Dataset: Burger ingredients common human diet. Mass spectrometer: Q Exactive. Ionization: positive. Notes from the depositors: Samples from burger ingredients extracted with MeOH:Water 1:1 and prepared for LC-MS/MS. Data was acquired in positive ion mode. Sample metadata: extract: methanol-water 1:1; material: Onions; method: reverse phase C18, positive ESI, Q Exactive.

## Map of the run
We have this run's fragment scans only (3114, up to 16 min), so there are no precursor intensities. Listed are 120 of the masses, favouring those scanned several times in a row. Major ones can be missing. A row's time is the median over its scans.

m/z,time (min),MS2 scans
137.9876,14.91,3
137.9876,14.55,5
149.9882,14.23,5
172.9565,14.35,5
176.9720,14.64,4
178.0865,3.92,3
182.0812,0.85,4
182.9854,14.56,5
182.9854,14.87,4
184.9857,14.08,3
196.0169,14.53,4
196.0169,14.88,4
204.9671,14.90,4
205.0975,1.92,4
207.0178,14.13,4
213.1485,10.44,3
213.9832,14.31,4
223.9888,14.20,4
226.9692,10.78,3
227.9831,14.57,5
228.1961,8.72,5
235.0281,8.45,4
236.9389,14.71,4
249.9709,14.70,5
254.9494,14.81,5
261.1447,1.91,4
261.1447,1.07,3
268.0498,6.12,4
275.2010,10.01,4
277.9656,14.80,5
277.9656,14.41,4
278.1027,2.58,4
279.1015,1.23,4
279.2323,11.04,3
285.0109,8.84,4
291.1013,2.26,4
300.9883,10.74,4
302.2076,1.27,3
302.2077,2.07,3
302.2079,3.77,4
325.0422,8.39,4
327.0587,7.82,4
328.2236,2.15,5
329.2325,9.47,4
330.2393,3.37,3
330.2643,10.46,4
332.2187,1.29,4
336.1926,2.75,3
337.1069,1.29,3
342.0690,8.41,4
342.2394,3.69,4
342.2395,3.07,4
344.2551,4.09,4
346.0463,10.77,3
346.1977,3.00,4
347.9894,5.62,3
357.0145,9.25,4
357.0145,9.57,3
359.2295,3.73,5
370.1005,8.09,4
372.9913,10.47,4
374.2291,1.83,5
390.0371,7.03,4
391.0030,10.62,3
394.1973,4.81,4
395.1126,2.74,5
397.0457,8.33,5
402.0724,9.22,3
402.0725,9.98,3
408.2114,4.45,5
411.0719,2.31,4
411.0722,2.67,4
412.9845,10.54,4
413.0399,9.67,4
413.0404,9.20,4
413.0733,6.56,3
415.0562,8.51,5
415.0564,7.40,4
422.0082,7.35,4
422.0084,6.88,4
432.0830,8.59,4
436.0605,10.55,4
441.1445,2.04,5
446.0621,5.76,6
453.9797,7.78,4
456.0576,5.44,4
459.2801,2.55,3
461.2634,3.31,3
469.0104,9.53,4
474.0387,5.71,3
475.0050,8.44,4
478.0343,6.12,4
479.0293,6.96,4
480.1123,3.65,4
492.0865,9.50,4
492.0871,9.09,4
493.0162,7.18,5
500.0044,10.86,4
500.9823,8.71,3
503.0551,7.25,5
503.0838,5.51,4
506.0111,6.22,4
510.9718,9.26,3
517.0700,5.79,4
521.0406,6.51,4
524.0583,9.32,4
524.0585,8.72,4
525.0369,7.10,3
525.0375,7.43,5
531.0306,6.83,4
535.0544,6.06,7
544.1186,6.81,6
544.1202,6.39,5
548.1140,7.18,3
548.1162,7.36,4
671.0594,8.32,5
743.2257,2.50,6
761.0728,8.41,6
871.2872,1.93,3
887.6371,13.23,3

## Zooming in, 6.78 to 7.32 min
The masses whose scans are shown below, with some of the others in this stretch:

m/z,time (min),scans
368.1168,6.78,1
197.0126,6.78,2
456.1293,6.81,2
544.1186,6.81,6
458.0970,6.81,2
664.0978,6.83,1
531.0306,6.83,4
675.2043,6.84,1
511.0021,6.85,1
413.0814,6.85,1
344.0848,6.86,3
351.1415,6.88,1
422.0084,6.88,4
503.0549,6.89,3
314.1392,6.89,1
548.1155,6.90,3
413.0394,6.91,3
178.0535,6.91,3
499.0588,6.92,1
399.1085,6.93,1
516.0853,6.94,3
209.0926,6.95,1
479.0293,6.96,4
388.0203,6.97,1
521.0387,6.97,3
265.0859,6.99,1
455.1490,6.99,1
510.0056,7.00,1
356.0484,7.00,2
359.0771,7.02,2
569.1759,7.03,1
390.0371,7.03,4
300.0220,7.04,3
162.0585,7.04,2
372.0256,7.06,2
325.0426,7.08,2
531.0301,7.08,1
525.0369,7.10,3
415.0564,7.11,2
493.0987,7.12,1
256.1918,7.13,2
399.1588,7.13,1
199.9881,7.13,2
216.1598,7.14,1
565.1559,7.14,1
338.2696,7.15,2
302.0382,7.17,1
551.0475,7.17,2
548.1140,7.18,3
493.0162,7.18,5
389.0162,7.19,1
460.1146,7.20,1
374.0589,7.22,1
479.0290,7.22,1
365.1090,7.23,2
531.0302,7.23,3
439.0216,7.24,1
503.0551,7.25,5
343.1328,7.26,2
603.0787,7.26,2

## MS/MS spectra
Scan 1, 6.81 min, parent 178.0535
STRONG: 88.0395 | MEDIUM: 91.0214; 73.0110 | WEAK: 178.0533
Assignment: Likely formula C6H11NO3S ([M+H]+, ion C6H12NO3S+). Likely class: Carboxylic acids and derivatives.
Peak formulas, by exact mass:
  73.0110 = C3H5S+
  88.0395 = C3H6NO2+
  91.0214 = C3H7OS+
  178.0533 = C6H12NO3S+ precursor
Candidates for C6H11NO3S [M+H]+, with the chance of each:
  0.29 S-(1-Propenyl)-cysteine sulfoxide, CC=C[S+]([O-])CC(N)C(=O)O
  0.11 5-methyl-1-oxo-1,4-thiazinane-2-carboxylic acid, CC1C[S+]([O-])C(C(=O)O)CN1
  0.06 5-methyl-1-oxido-1,4-thiazinan-1-ium-3-carboxylic acid, CC1C[S+]([O-])CC(C(=O)O)N1
  0.54 something else

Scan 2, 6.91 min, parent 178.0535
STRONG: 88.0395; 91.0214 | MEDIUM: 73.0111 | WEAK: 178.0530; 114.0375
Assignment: Likely formula C6H11NO3S ([M+H]+, ion C6H12NO3S+). Likely class: Carboxylic acids and derivatives.
Peak formulas, by exact mass:
  73.0111 = C3H5S+
  88.0395 = C3H6NO2+
  91.0214 = C3H7OS+
  178.0530 = C6H12NO3S+ precursor
Candidates for C6H11NO3S [M+H]+, with the chance of each:
  0.29 S-(1-Propenyl)-cysteine sulfoxide, CC=C[S+]([O-])CC(N)C(=O)O
  0.11 5-methyl-1-oxo-1,4-thiazinane-2-carboxylic acid, CC1C[S+]([O-])C(C(=O)O)CN1
  0.06 5-methyl-1-oxido-1,4-thiazinan-1-ium-3-carboxylic acid, CC1C[S+]([O-])CC(C(=O)O)N1
  0.54 something else

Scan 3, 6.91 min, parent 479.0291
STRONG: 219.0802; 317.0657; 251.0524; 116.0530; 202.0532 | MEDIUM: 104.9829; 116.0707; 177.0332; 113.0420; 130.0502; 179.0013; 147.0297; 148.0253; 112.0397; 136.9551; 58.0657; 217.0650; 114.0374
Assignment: Fragments with one fitting formula: 130.0502 C5H8NO3+, 116.0707 C5H10NO2+, 112.0397 C5H6NO2+, 58.0657 C3H8N+.

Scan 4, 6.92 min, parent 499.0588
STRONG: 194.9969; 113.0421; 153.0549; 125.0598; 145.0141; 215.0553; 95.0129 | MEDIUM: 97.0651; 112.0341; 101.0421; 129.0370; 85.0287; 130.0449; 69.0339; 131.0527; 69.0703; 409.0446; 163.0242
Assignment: Fragments with one fitting formula: 153.0549 C8H9O3+, 125.0598 C7H9O2+, 97.0651 C6H9O+, 95.0129 C5H3O2+, 85.0287 C4H5O2+, 69.0703 C5H9+, 69.0339 C4H5O+.

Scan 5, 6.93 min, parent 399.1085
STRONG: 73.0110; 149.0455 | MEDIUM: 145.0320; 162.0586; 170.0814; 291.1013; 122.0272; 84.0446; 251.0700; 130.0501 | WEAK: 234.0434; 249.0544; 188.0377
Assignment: Best ion formula, uncertain: C14H27N2O5S3+. Likely class: Carboxylic acids and derivatives.
Peak formulas, by exact mass:
  73.0110 = C3H5S+
  84.0446 = C4H6NO+
  122.0272 = C3H8NO2S+
  130.0501 = C5H8NO3+
  145.0320 = C6H9O2S+
  162.0586 = C6H12NO2S+
  170.0814 = C8H12NO3+
Candidates for C14H26N2O5S3 [M+H]+, with the chance of each:
  0.17 CCCSSC(CC)SCC(NC(=O)CCC(N)C(=O)O)C(=O)O (in silico)
  0.83 something else

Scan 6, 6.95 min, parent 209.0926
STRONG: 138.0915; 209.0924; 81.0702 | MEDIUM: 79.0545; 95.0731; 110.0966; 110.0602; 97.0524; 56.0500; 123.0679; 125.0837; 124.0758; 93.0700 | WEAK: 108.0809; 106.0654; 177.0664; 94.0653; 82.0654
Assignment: Tentative formulas, best first: C10H13N2O3+, score 0.80. The first would be C10H12N2O3 as [M+H]+. If C10H13N2O3+: peaks explained: 177.0664 C9H9N2O2+, 138.0915 C8H12NO+, 124.0758 C7H10NO+, 110.0966 C7H12N+, 110.0602 C6H8NO+, 108.0809 C7H10N+, 106.0654 C7H8N+, 94.0653 C6H8N+, 93.0700 C7H9+, 82.0654 C5H8N+, 81.0702 C6H9+, 79.0545 C6H7+, 56.0500 C3H6N+.

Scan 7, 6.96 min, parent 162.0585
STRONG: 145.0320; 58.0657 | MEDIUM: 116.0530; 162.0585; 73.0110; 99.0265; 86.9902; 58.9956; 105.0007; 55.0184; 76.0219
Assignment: Ion formula C6H12NO2S+; adduct and structure open. Likely class: Carboxylic acids and derivatives.
Peak formulas, by exact mass:
  55.0184 = C3H3O+
  58.0657 = C3H8N+
  58.9956 = C2H3S+
  73.0110 = C3H5S+
  76.0219 = C2H6NS+
  86.9902 = C3H3OS+
  99.0265 = C5H7S+
  105.0007 = C3H5O2S+
  116.0530 = C5H10NS+
  145.0320 = C6H9O2S+
  162.0585 = C6H12NO2S+ precursor

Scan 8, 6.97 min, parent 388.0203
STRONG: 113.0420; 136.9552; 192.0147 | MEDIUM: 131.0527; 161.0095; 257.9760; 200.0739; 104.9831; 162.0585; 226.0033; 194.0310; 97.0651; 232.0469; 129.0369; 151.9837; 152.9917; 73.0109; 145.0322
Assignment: Fragments with one fitting formula: 97.0651 C6H9O+.

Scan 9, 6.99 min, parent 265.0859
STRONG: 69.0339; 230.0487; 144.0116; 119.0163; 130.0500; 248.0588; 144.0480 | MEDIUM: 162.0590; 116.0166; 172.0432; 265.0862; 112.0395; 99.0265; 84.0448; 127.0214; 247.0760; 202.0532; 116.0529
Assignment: [M+H]+ of C9H16N2O5S; a weak lead is CC(CSCC(N)C(=O)NCC(=O)O)C(=O)O or something close to it. Likely class: Carboxylic acids and derivatives.
Peak formulas, by exact mass:
  69.0339 = C4H5O+
  84.0448 = C4H6NO+
  99.0265 = C5H7S+
  112.0395 = C5H6NO2+
  116.0166 = C4H6NOS+
  116.0529 = C5H10NS+
  119.0163 = C4H7O2S+
  127.0214 = C6H7OS+
  130.0500 = C5H8NO3+
  144.0116 = C5H6NO2S+
  144.0480 = C6H10NOS+
  162.0590 = C6H12NO2S+
  172.0432 = C7H10NO2S+
  202.0532 = C8H12NO3S+
  230.0487 = C9H12NO4S+
  247.0760 = C9H15N2O4S+
  248.0588 = C9H14NO5S+
  265.0862 = C9H17N2O5S+ precursor
Candidates for C9H16N2O5S [M+H]+, with the chance of each:
  0.46 CC(CSCC(N)C(=O)NCC(=O)O)C(=O)O
  0.54 something else

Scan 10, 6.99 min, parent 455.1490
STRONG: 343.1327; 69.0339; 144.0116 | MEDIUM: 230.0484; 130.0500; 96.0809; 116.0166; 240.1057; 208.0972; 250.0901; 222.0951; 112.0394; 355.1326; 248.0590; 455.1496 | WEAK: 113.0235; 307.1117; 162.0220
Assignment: Tentative formulas, best first: C20H27N2O8S+, score 0.69. The first would be C20H26N2O8S as [M+H]+. If C20H27N2O8S+: assigned product ions: 355.1326 C16H23N2O5S+, 343.1327 C15H23N2O5S+, 307.1117 C15H19N2O3S+, 250.0901 C13H16NO2S+, 248.0590 C9H14NO5S+, 240.1057 C12H18NO2S+, 230.0484 C9H12NO4S+, 222.0951 C12H16NOS+, 208.0972 C11H14NO3+, 162.0220 C5H8NO3S+, 144.0116 C5H6NO2S+, 130.0500 C5H8NO3+, 116.0166 C4H6NOS+, 113.0235 C5H5O3+, 112.0394 C5H6NO2+, 96.0809 C6H10N+, 69.0339 C4H5O+.

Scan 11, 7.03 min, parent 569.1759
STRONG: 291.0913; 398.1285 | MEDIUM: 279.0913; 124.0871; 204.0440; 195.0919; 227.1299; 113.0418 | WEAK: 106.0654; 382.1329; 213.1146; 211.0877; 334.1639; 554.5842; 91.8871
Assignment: Likely formula C25H28N8O4S2 ([M+H]+, ion C25H29N8O4S2+).
Peak formulas, by exact mass:
  106.0654 = C7H8N+
  113.0418 = C6H9S+
  124.0871 = C6H10N3+
  213.1146 = C12H13N4+
  227.1299 = C13H15N4+
  398.1285 = C19H20N5O3S+
Candidates for C25H28N8O4S2 [M+H]+, with the chance of each:
  0.19 Cc1cc(C)nc(NS(=O)(=O)c2ccc(NCNc3ccc(S(=O)(=O)Nc4nc(C)cc(C)n4)cc3)cc2)n1 (in silico)
  0.03 Cc1cc(NS(=O)(=O)c2ccc(NCNc3ccc(S(=O)(=O)Nc4cc(C)nc(C)n4)cc3)cc2)nc(C)n1 (in silico)
  0.78 something else

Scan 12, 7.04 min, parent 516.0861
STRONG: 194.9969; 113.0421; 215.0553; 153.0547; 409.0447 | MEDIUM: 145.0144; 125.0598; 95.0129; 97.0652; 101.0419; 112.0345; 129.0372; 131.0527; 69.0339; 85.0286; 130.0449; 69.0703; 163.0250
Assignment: Fragments with one fitting formula: 153.0547 C8H9O3+, 125.0598 C7H9O2+, 97.0652 C6H9O+, 95.0129 C5H3O2+, 85.0286 C4H5O2+, 69.0703 C5H9+, 69.0339 C4H5O+.

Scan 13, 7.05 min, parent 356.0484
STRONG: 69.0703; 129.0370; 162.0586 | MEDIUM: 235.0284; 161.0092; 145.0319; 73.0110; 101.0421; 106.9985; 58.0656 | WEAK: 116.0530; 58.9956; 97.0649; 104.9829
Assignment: Fragments with one fitting formula: 69.0703 C5H9+, 58.0656 C3H8N+.

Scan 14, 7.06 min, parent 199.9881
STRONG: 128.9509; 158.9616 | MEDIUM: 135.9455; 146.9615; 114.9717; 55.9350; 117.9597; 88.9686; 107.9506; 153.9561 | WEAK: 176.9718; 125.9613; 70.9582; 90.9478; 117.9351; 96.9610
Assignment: Likely inorganic or metal-containing ion.

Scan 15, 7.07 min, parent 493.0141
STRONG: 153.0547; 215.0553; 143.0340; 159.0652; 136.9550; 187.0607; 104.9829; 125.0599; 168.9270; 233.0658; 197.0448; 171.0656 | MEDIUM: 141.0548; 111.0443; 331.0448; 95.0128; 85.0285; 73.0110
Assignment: Fragments with one fitting formula: 171.0656 C8H11O4+, 159.0652 C7H11O4+, 153.0547 C8H9O3+, 143.0340 C6H7O4+, 141.0548 C7H9O3+, 125.0599 C7H9O2+, 111.0443 C6H7O2+, 95.0128 C5H3O2+, 85.0285 C4H5O2+.

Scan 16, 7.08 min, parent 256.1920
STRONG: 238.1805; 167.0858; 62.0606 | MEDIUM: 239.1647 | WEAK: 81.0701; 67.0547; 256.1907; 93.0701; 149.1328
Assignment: A weak lead: NAE 12:2;O, C14H25NO3, [M+H]+.
Peak formulas, by exact mass:
  62.0606 = C2H8NO+
  67.0547 = C5H7+
  81.0701 = C6H9+
  93.0701 = C7H9+
  149.1328 = C11H17+
  238.1805 = C14H24NO2+
  239.1647 = C14H23O3+
  256.1907 = C14H26NO3+ precursor

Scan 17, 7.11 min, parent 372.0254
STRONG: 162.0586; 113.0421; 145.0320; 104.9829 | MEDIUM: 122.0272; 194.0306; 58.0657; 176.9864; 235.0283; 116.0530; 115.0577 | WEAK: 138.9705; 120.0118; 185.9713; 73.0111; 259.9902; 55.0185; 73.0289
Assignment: Fragments with one fitting formula: 58.0657 C3H8N+.

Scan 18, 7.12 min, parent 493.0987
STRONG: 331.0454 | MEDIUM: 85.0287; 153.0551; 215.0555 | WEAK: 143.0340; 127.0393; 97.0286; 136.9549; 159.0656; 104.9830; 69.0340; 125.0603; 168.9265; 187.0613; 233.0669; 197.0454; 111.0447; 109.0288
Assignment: [M+H]+ of C22H20O13; a weak lead is 3,3'-Di-O-Methylellagic Acid 4'-Glucoside, COc1c(O)cc2c(=O)oc3c(OC)c(OC4OC(CO)C(O)C(O)C4O)cc4c(=O)oc1c2c34 or something close to it.
Peak formulas, by exact mass:
  69.0340 = C4H5O+
  85.0287 = C4H5O2+
  97.0286 = C5H5O2+
  104.9830 = C2HO5+
  125.0603 = C7H9O2+
  127.0393 = C6H7O3+
  143.0340 = C6H7O4+
  153.0551 = C8H9O3+
  159.0656 = C7H11O4+
  215.0555 = C9H11O6+
  331.0454 = C16H11O8+

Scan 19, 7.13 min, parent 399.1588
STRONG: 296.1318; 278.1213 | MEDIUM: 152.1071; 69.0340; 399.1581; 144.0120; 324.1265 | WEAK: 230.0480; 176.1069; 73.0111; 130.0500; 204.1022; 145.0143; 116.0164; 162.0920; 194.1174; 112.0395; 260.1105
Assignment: Likely formula C18H26N2O6S ([M+H]+, ion C18H27N2O6S+). Likely class: Carboxylic acids and derivatives.
Peak formulas, by exact mass:
  69.0340 = C4H5O+
  73.0111 = C3H5S+
  112.0395 = C5H6NO2+
  116.0164 = C4H6NOS+
  130.0500 = C5H8NO3+
  144.0120 = C5H6NO2S+
  145.0143 = C5H5O5+
  152.1071 = C9H14NO+
  162.0920 = C10H12NO+
  176.1069 = C11H14NO+
  194.1174 = C11H16NO2+
  204.1022 = C12H14NO2+
  230.0480 = C9H12NO4S+
  260.1105 = C15H18NOS+
  278.1213 = C15H20NO2S+
  296.1318 = C15H22NO3S+
  324.1265 = C16H22NO4S+
  399.1581 = C18H27N2O6S+ precursor

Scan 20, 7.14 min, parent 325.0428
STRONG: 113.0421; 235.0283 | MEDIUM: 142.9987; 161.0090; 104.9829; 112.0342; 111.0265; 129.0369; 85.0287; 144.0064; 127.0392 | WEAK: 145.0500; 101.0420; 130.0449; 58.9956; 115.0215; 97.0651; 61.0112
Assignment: Tentative formulas, best first: C12H13N4O3S2+, score 0.78. The first would be C12H12N4O3S2 as [M+H]+. If C12H13N4O3S2+: fragment formulas: 235.0283 C9H7N4O2S+, 142.9987 C6H7S2+, 129.0369 C6H9OS+, 127.0392 C6H7O3+, 113.0421 C6H9S+, 111.0265 C6H7S+, 104.9829 C3H5S2+, 101.0420 C5H9S+, 85.0287 C4H5O2+, 58.9956 C2H3S+.

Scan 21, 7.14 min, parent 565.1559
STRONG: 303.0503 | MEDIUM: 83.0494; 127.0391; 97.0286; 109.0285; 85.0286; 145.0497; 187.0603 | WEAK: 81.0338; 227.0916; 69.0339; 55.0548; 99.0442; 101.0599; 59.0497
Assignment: Ion formula C26H29O14+; adduct and structure open. Likely class: Flavonoids.
Peak formulas, by exact mass:
  55.0548 = C4H7+
  69.0339 = C4H5O+
  81.0338 = C5H5O+
  83.0494 = C5H7O+
  85.0286 = C4H5O2+
  97.0286 = C5H5O2+
  109.0285 = C6H5O2+
  127.0391 = C6H7O3+
  145.0497 = C6H9O4+
  187.0603 = C8H11O5+
  227.0916 = C11H15O5+
  303.0503 = C15H11O7+

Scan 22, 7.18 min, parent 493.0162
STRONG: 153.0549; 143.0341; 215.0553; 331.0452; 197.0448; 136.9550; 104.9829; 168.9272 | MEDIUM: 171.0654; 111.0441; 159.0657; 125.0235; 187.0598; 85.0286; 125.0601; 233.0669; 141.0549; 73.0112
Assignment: Fragments with one fitting formula: 171.0654 C8H11O4+, 159.0657 C7H11O4+, 153.0549 C8H9O3+, 143.0341 C6H7O4+, 141.0549 C7H9O3+, 125.0601 C7H9O2+, 125.0235 C6H5O3+, 111.0441 C6H7O2+, 85.0286 C4H5O2+.

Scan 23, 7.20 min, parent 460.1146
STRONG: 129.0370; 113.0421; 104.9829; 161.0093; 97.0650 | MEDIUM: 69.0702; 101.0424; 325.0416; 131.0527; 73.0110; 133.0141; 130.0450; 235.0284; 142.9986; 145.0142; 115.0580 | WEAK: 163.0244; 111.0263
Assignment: Fragments with one fitting formula: 97.0650 C6H9O+, 69.0702 C5H9+.

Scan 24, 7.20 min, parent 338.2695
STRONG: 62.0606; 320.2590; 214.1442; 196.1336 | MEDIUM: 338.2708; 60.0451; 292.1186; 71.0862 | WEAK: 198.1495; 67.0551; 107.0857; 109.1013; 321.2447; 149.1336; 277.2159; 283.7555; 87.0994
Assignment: A weak lead: NAE 18:3;O, C20H35NO3, [M+H]+.
Peak formulas, by exact mass:
  60.0451 = C2H6NO+
  62.0606 = C2H8NO+
  67.0551 = C5H7+
  71.0862 = C5H11+
  107.0857 = C8H11+
  109.1013 = C8H13+
  149.1336 = C11H17+
  196.1336 = C11H18NO2+
  198.1495 = C11H20NO2+
  214.1442 = C11H20NO3+
  277.2159 = C18H29O2+
  320.2590 = C20H34NO2+
  338.2708 = C20H36NO3+ precursor

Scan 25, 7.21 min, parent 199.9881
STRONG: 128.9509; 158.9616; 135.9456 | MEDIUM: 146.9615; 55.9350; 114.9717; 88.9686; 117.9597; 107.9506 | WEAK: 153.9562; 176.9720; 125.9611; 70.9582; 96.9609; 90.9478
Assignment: Likely inorganic or metal-containing ion.

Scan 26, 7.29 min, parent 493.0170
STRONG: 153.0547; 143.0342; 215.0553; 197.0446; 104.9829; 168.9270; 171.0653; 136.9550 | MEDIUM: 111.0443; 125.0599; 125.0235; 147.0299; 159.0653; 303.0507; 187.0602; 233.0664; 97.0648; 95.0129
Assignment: Fragments with one fitting formula: 159.0653 C7H11O4+, 153.0547 C8H9O3+, 143.0342 C6H7O4+, 125.0599 C7H9O2+, 125.0235 C6H5O3+, 111.0443 C6H7O2+, 97.0648 C6H9O+, 95.0129 C5H3O2+.

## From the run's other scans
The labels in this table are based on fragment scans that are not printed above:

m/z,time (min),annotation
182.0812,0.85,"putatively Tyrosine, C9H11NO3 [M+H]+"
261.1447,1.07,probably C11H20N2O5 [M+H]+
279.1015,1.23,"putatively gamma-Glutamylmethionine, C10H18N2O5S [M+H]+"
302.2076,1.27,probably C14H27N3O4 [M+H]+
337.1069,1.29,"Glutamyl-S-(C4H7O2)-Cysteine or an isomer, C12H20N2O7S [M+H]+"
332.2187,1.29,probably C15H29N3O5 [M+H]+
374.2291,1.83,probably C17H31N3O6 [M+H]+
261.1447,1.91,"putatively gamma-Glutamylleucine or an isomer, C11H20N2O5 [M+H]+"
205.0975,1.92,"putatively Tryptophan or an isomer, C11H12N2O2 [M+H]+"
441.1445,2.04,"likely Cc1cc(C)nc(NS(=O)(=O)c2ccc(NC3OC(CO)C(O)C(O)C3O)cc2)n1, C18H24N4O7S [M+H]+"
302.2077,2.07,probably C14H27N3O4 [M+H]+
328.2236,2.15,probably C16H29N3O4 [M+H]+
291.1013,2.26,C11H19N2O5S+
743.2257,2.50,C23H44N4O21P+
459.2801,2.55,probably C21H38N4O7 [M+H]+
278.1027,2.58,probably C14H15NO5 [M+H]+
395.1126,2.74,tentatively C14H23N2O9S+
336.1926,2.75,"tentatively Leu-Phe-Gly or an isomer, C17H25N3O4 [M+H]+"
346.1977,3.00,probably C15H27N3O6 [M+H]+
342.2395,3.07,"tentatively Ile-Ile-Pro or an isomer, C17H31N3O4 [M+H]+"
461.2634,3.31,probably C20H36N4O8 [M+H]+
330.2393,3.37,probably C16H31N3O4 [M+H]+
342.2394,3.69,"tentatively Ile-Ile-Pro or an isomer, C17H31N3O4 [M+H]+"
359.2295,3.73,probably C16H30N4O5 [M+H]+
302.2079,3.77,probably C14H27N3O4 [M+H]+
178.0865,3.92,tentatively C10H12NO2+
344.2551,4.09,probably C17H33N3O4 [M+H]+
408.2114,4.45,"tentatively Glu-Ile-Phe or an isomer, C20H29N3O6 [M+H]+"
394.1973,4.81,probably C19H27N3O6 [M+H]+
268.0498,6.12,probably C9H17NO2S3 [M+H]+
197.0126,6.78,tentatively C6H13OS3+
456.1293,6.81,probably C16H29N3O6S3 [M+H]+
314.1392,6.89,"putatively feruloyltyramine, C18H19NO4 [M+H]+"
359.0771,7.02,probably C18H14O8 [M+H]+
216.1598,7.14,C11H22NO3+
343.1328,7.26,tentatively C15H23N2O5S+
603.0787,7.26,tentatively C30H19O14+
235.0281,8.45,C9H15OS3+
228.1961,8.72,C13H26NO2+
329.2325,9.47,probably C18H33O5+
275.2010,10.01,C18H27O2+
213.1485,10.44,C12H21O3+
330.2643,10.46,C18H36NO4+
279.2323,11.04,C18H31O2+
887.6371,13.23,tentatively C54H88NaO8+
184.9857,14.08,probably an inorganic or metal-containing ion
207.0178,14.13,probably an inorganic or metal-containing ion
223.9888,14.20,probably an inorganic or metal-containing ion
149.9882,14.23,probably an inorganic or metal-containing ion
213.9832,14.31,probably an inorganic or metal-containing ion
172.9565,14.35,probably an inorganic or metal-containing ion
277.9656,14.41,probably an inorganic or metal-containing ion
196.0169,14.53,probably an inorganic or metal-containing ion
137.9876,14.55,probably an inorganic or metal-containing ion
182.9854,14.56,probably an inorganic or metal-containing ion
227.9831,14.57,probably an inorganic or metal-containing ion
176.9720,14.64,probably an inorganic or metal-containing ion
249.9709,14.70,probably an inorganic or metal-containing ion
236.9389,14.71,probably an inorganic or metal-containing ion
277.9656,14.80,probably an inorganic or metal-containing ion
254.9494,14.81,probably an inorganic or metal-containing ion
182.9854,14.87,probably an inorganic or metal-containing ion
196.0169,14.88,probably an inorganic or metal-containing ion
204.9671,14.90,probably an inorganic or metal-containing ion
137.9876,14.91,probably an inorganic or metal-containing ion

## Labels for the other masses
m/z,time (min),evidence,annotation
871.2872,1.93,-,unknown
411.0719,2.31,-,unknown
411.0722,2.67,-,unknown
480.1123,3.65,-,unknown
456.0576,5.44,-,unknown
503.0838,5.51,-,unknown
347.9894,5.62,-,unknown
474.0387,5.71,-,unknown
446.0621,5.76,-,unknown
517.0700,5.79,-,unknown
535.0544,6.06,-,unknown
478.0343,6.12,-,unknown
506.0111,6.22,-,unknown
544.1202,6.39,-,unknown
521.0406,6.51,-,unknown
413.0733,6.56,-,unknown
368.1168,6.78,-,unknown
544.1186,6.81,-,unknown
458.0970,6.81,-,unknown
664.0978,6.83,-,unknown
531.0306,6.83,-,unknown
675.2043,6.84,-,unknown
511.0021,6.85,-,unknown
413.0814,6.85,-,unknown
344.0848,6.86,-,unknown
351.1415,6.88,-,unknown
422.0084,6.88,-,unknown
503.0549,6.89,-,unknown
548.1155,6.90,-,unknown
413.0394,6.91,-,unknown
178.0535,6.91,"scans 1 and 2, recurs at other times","probably C6H11NO3S [M+H]+ (perhaps background, or a peak's tail)"
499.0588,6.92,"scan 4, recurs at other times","unknown (perhaps background, or a peak's tail)"
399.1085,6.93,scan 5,tentatively C14H27N2O5S3+
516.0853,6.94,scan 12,unknown
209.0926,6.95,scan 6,unknown
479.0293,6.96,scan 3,unknown
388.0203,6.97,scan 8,unknown
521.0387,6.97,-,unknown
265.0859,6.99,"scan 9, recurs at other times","tentatively CC(CSCC(N)C(=O)NCC(=O)O)C(=O)O or an isomer, C9H16N2O5S [M+H]+ (perhaps background, or a peak's tail)"
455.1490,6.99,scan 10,unknown
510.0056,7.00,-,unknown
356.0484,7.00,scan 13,unknown
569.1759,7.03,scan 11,probably C25H28N8O4S2 [M+H]+
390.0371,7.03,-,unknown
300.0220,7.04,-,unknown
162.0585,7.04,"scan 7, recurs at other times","C6H12NO2S+ (perhaps background, or a peak's tail)"
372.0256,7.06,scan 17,unknown
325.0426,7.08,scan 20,unknown
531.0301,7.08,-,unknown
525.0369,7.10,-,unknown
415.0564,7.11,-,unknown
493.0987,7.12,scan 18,"tentatively 3,3'-Di-O-Methylellagic Acid 4'-Glucoside or an isomer, C22H20O13 [M+H]+"
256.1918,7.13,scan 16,"tentatively NAE 12:2;O, C14H25NO3 [M+H]+"
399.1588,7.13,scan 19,probably C18H26N2O6S [M+H]+
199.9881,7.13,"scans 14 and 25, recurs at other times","probably an inorganic or metal-containing ion (perhaps background, or a peak's tail)"
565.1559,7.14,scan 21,C26H29O14+
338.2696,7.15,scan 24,"tentatively NAE 18:3;O, C20H35NO3 [M+H]+"
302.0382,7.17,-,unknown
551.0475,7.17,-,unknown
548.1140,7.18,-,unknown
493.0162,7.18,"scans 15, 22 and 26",unknown
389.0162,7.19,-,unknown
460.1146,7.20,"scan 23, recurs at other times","unknown (perhaps background, or a peak's tail)"
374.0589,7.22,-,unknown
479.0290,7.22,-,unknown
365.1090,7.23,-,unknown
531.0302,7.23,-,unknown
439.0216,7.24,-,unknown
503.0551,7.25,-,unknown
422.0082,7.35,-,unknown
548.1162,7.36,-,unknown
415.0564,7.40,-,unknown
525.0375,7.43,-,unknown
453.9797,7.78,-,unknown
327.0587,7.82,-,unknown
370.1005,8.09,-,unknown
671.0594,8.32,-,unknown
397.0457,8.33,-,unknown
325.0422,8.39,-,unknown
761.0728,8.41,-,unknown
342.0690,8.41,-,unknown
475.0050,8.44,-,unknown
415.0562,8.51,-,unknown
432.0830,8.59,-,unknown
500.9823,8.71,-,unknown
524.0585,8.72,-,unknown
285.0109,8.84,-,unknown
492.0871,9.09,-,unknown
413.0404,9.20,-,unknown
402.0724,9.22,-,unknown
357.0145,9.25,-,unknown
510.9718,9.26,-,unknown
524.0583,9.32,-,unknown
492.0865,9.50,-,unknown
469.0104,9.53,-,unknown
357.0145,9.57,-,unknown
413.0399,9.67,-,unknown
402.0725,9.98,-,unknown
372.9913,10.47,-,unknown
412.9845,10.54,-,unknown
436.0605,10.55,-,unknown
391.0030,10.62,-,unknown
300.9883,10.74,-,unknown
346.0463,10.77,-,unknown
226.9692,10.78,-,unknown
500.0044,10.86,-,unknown